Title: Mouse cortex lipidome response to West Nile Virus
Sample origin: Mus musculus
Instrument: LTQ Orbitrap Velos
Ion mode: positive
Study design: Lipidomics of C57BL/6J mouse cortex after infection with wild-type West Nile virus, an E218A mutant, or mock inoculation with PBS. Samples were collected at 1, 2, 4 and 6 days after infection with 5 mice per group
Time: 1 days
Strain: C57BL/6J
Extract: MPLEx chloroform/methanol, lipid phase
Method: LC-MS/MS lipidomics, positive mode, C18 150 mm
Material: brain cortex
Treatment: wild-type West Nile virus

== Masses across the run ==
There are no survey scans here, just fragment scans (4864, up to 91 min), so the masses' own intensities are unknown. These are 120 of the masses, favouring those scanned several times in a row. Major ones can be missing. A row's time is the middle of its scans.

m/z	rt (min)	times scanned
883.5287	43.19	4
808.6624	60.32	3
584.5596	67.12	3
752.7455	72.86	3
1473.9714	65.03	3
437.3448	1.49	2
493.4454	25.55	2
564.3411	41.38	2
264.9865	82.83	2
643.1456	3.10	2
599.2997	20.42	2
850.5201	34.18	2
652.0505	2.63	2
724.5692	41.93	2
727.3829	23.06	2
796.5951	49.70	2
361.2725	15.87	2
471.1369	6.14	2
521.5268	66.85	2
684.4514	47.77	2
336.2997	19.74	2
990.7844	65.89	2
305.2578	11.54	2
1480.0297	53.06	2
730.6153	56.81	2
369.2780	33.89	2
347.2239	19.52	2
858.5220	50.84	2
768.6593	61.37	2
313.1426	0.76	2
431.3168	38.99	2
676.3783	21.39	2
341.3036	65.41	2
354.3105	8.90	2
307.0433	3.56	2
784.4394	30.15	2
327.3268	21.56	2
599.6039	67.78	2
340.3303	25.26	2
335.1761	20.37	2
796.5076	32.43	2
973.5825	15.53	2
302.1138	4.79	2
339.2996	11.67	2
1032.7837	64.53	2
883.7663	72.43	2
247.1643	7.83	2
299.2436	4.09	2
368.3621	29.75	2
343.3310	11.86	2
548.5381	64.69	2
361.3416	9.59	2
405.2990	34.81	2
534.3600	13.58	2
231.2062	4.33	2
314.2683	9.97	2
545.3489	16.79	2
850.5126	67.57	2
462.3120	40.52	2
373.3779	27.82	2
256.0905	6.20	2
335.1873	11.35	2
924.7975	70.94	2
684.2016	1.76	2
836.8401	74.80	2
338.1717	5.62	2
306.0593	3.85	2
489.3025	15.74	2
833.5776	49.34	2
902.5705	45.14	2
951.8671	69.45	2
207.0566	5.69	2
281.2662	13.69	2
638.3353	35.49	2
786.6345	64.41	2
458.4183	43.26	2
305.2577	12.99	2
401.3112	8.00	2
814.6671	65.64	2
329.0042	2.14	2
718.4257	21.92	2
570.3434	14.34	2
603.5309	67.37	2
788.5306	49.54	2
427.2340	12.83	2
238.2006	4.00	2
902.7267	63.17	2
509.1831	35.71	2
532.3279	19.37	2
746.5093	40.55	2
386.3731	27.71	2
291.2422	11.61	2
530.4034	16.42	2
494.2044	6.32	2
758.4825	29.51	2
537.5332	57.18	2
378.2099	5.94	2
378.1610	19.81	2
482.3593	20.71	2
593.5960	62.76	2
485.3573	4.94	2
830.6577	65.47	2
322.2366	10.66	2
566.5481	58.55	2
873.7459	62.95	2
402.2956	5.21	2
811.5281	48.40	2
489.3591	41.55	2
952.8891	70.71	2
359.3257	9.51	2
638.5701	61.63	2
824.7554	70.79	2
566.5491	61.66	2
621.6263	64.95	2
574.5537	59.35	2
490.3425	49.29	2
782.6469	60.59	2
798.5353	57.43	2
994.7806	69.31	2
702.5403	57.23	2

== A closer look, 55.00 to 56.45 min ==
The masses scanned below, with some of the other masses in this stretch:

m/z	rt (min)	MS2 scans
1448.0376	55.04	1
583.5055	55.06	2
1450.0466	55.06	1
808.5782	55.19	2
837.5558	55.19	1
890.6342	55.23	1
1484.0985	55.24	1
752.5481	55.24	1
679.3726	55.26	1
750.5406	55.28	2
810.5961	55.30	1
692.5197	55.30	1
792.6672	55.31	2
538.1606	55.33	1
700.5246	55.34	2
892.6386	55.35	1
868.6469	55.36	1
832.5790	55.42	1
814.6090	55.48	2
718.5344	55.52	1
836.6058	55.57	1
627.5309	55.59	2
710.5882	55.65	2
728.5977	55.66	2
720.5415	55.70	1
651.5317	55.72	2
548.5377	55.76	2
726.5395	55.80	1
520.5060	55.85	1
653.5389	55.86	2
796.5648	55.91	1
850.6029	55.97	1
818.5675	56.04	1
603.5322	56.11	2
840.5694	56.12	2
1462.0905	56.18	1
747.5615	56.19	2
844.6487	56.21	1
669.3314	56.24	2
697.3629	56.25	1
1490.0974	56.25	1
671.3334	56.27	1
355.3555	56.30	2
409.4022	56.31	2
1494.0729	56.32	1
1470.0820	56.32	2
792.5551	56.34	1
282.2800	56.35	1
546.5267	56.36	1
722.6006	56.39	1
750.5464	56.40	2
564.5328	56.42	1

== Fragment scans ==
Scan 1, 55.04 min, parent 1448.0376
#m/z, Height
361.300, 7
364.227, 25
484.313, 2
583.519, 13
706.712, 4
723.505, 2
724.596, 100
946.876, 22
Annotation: Ion formula probably C82H149N2O14P2+. This ion alone may not settle the call. Some main peaks are unassigned, so the spectrum may be mixed.

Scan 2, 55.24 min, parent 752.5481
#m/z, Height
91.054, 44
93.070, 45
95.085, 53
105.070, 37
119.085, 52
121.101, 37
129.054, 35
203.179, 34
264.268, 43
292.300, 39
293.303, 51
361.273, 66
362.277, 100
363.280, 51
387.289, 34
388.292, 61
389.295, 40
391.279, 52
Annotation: Ion formula probably C43H77NO7P+. The selected precursor is its M+2 isotope peak.

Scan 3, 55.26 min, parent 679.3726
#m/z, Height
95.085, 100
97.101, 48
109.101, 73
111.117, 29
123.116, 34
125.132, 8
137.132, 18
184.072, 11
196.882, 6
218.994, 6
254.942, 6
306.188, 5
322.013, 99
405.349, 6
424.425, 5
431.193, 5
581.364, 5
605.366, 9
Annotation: Fragments with one fitting formula: 137.132 C10H17+, 125.132 C9H17+, 123.116 C9H15+, 111.117 C8H15+, 109.101 C8H13+, 97.101 C7H13+, 95.085 C7H11+. No formula scored well. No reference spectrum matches.

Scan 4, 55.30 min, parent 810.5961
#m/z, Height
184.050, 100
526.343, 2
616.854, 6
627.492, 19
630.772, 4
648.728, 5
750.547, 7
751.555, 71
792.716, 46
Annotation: Tentatively the lipid PC 38:4 (C46H85NO8P, [M]+).
Assigned peaks: 627.492 C33H72O8P+

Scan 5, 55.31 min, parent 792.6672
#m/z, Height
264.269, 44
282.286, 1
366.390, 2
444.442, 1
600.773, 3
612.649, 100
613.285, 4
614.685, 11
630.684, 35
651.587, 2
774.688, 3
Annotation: Ion formula probably C48H90NO7+.

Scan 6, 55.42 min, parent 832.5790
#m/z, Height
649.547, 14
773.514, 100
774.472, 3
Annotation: Ion formula probably C46H84NNaO8P+.

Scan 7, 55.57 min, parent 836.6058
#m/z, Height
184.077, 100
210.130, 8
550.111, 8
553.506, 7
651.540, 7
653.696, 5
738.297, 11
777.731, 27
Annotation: Ion formula probably C44H86NO13+.

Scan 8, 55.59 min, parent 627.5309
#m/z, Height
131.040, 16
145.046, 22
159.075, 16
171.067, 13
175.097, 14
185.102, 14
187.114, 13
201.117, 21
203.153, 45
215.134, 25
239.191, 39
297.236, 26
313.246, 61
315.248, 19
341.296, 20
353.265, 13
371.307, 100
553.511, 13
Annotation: Composition C41H71O4+; not identified further. A better scan would help confirm this. Some main peaks are unassigned, so the spectrum may be mixed.

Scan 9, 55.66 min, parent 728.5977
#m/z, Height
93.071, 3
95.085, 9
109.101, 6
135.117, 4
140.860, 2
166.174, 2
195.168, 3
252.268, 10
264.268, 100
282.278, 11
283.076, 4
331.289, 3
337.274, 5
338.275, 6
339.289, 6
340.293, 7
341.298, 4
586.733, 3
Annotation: Level 3: HexCer 18:1;O2/18:0 | C42H81NO8 | [M+H]+.
Assigned peaks: 95.085 C7H11+ | 109.101 C8H13+ | 252.268 C17H34N+ | 264.268 C18H34N+ | 282.278 C18H36NO+ | 337.274 C21H37O3+ | 339.289 C21H39O3+

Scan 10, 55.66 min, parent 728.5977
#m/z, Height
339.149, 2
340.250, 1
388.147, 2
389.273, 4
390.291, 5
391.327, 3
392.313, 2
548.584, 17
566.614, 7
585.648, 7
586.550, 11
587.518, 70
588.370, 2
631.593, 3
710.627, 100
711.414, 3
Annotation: Composition C42H82NO8+; not identified further. A better scan would help confirm this. Some main peaks are unassigned, so the spectrum may be mixed.

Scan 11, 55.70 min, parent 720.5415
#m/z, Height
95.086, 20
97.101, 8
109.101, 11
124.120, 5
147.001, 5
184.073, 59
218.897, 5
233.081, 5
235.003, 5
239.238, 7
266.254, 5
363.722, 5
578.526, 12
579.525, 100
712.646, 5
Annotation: Losses from the precursor: C2H8NO4P to 579.525. Fragments with one fitting formula: 109.101 C8H13+, 97.101 C7H13+, 95.086 C7H11+. No formula scored well. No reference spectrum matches.

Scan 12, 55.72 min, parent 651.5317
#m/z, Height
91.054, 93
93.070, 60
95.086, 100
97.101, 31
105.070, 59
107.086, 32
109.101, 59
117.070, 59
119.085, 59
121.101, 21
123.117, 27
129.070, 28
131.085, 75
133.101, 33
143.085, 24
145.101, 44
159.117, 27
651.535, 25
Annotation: Likely formula C43H72O5 ([M+H-H2O]+, ion C43H71O4+). Class: Glycerolipids.
Assigned peaks: 91.054 C7H7+ | 93.070 C7H9+ | 95.086 C7H11+ | 97.101 C7H13+ | 105.070 C8H9+ | 107.086 C8H11+ | 109.101 C8H13+ | 117.070 C9H9+ | 119.085 C9H11+ | 121.101 C9H13+ | 123.117 C9H15+ | 129.070 C10H9+ | 131.085 C10H11+ | 133.101 C10H13+ | 143.085 C11H11+ | 145.101 C11H13+ | 159.117 C12H15+ | 651.535 C43H71O4+ precursor

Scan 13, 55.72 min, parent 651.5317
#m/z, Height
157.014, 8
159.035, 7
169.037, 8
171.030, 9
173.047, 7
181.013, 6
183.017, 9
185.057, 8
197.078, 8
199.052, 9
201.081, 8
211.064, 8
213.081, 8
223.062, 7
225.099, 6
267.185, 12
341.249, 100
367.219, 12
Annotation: Likely formula C43H72O5 ([M+H-H2O]+, ion C43H71O4+). Class: Glycerolipids. A better scan would help confirm this.
Assigned peaks: 341.249 C23H33O2+

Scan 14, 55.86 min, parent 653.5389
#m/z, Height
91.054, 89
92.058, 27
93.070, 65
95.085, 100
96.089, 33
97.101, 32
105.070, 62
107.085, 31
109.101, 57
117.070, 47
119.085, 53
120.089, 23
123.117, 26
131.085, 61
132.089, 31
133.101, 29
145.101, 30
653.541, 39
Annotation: Fragments with one fitting formula: 145.101 C11H13+, 133.101 C10H13+, 131.085 C10H11+, 123.117 C9H15+, 119.085 C9H11+, 117.070 C9H9+, 109.101 C8H13+, 107.085 C8H11+, 105.070 C8H9+, 97.101 C7H13+, 95.085 C7H11+, 93.070 C7H9+, 91.054 C7H7+. No formula scored well. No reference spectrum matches.

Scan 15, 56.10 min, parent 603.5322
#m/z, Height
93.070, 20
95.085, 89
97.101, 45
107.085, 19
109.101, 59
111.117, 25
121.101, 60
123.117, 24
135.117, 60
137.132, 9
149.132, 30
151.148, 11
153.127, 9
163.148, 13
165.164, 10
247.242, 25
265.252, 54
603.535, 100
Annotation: Likely formula C39H72O5 ([M+H-H2O]+, ion C39H71O4+). Class: Glycerolipids.
Assigned peaks: 93.070 C7H9+ | 95.085 C7H11+ | 97.101 C7H13+ | 107.085 C8H11+ | 109.101 C8H13+ | 111.117 C8H15+ | 121.101 C9H13+ | 123.117 C9H15+ | 135.117 C10H15+ | 137.132 C10H17+ | 149.132 C11H17+ | 151.148 C11H19+ | 153.127 C10H17O+ | 163.148 C12H19+ | 165.164 C12H21+ | 247.242 C18H31+ | 265.252 C18H33O+ | 603.535 C39H71O4+ precursor

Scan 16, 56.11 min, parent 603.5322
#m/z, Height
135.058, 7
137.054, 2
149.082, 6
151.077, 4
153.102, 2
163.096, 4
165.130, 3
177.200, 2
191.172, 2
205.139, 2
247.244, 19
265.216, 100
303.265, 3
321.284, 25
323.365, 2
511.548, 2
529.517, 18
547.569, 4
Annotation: Ion formula probably C39H71O4+.
Assigned peaks: 163.096 C7H15O4+ | 265.216 C17H29O2+

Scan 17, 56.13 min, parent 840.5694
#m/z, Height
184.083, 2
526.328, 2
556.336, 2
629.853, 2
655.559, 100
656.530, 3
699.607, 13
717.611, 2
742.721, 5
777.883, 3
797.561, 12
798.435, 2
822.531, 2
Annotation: Probably PS 40:4, C46H82NO10P, as [M+H]+.

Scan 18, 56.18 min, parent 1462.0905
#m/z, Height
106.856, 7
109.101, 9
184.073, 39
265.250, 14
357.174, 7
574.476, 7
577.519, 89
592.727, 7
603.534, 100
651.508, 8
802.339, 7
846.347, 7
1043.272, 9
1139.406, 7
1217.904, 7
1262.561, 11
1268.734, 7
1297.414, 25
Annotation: Fragments with one fitting formula: 109.101 C8H13+. No formula scored well. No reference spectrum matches.

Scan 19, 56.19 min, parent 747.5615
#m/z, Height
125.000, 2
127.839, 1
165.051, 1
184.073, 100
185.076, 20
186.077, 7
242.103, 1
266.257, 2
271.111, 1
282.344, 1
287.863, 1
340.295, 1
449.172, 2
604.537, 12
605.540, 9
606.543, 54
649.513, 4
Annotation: Ion formula probably C40H80N2O8P+. A better scan would help confirm this.
Assigned peaks: 184.073 C5H15NO4P+ | 606.543 C38H72NO4+

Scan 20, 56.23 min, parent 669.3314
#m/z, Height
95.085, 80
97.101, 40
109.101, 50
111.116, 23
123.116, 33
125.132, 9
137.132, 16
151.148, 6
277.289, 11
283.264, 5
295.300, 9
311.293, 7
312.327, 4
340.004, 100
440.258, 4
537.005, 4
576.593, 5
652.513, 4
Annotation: Fragments with one fitting formula: 151.148 C11H19+, 137.132 C10H17+, 125.132 C9H17+, 123.116 C9H15+, 111.116 C8H15+, 109.101 C8H13+, 97.101 C7H13+, 95.085 C7H11+. No formula scored well. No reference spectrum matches.

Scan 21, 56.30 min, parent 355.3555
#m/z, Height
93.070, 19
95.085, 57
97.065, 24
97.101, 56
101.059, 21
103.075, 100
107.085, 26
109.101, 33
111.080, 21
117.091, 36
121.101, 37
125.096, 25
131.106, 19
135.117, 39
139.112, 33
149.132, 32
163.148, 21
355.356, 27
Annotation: Composition C23H47O2+; not identified further. Class: Fatty Acyls.
Assigned peaks: 93.070 C7H9+ | 95.085 C7H11+ | 97.065 C6H9O+ | 97.101 C7H13+ | 101.059 C5H9O2+ | 103.075 C5H11O2+ | 107.085 C8H11+ | 109.101 C8H13+ | 111.080 C7H11O+ | 117.091 C6H13O2+ | 121.101 C9H13+ | 125.096 C8H13O+ | 131.106 C7H15O2+ | 135.117 C10H15+ | 139.112 C9H15O+ | 149.132 C11H17+ | 163.148 C12H19+ | 355.356 C23H47O2+ precursor

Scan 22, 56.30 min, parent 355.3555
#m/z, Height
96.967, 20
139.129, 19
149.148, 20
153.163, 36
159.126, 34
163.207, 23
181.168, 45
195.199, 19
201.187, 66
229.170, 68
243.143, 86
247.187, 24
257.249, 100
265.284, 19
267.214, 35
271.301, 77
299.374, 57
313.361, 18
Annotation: Composition C23H47O2+; not identified further. A better scan would help confirm this. Some main peaks are unassigned, so the spectrum may be mixed.

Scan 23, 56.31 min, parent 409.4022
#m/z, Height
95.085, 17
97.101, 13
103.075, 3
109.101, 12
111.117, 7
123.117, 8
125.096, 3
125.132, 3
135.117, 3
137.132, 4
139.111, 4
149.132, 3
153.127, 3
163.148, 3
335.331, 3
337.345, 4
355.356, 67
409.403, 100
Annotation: Best formula C27H52O2 as [M+H]+; not identified further.
Assigned peaks: 95.085 C7H11+ | 97.101 C7H13+ | 103.075 C5H11O2+ | 109.101 C8H13+ | 111.117 C8H15+ | 123.117 C9H15+ | 125.096 C8H13O+ | 135.117 C10H15+ | 137.132 C10H17+ | 139.111 C9H15O+ | 149.132 C11H17+ | 153.127 C10H17O+ | 163.148 C12H19+ | 337.345 C23H45O+ | 355.356 C23H47O2+ | 409.403 C27H53O2+ precursor

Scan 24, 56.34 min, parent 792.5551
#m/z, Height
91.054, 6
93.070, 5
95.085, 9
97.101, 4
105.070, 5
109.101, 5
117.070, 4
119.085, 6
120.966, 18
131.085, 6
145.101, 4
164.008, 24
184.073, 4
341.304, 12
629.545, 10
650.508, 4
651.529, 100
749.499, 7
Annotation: Ion formula probably C45H79NO8P+.

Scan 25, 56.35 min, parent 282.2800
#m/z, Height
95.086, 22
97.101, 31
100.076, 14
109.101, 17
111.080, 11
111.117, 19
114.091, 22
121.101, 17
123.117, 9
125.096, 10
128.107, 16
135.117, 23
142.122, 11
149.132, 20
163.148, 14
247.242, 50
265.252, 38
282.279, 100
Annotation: Tentatively the lipid FA 18:1 amide (C18H35NO, [M+H]+).
Assigned peaks: 95.086 C7H11+ | 97.101 C7H13+ | 100.076 C5H10NO+ | 109.101 C8H13+ | 111.080 C7H11O+ | 111.117 C8H15+ | 114.091 C6H12NO+ | 121.101 C9H13+ | 123.117 C9H15+ | 125.096 C8H13O+ | 128.107 C7H14NO+ | 135.117 C10H15+ | 142.122 C8H16NO+ | 149.132 C11H17+ | 247.242 C18H31+ | 265.252 C18H33O+ | 282.279 C18H36NO+ precursor

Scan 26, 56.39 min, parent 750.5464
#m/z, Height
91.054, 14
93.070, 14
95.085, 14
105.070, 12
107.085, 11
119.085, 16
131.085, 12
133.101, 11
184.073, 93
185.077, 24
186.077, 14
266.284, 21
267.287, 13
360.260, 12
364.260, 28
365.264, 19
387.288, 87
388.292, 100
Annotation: Fragments with one fitting formula: 133.101 C10H13+, 131.085 C10H11+, 119.085 C9H11+, 107.085 C8H11+, 105.070 C8H9+, 95.085 C7H11+, 93.070 C7H9+, 91.054 C7H7+. No formula scored well. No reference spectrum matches.

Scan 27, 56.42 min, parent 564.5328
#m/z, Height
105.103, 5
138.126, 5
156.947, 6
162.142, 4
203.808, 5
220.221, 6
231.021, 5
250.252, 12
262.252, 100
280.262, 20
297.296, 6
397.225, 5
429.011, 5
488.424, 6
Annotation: Ion formula probably C36H70NO3+. This spectrum alone may not be enough to confirm it.
Assigned peaks: 250.252 C17H32N+ | 262.252 C18H32N+ | 280.262 C18H34NO+

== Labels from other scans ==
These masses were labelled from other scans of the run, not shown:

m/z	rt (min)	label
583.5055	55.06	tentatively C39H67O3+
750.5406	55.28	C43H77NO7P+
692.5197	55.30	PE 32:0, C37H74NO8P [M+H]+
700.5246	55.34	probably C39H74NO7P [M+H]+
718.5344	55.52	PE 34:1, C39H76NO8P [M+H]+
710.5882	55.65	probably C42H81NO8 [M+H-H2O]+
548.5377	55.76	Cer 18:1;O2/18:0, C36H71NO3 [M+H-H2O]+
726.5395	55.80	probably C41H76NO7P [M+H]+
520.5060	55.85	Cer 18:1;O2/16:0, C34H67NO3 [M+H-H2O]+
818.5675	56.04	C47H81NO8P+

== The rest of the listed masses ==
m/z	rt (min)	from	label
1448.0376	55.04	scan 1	tentatively C82H149N2O14P2+ (the spectrum may be mixed)
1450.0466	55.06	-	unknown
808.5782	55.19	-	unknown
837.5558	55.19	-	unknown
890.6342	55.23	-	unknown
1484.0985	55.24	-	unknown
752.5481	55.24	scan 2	perhaps an isotope peak of C43H77NO7P+
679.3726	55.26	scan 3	unknown
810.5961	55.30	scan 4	tentatively PC 38:4, C46H85NO8P [M]+
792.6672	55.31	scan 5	tentatively C48H90NO7+
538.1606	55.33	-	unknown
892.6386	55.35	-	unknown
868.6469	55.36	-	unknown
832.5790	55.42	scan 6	tentatively C46H84NNaO8P+
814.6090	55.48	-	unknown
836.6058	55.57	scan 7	tentatively C44H86NO13+
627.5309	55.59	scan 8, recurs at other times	probably C41H71O4+ (the spectrum may be mixed) (perhaps background, or a peak's tail)
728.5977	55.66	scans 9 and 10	HexCer 18:1;O2/18:0, C42H81NO8 [M+H]+
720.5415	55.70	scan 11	unknown
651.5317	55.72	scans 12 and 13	probably C43H72O5 [M+H-H2O]+
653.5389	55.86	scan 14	unknown
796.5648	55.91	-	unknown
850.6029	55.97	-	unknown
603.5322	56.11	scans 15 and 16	probably C39H72O5 [M+H-H2O]+
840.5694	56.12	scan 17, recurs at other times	likely PS 40:4, C46H82NO10P [M+H]+ (perhaps background, or a peak's tail)
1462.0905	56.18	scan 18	unknown
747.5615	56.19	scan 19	tentatively C40H80N2O8P+
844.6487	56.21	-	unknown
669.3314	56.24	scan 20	unknown
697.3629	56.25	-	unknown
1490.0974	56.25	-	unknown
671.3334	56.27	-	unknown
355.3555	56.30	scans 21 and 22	C23H47O2+
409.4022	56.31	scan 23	probably C27H52O2 [M+H]+
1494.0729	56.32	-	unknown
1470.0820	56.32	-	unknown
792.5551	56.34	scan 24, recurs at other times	tentatively C45H79NO8P+ (perhaps background, or a peak's tail)
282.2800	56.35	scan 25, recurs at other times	tentatively FA 18:1 amide, C18H35NO [M+H]+, usually a lab contaminant (perhaps background, or a peak's tail)
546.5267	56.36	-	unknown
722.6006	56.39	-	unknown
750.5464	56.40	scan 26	unknown
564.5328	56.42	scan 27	tentatively C36H70NO3+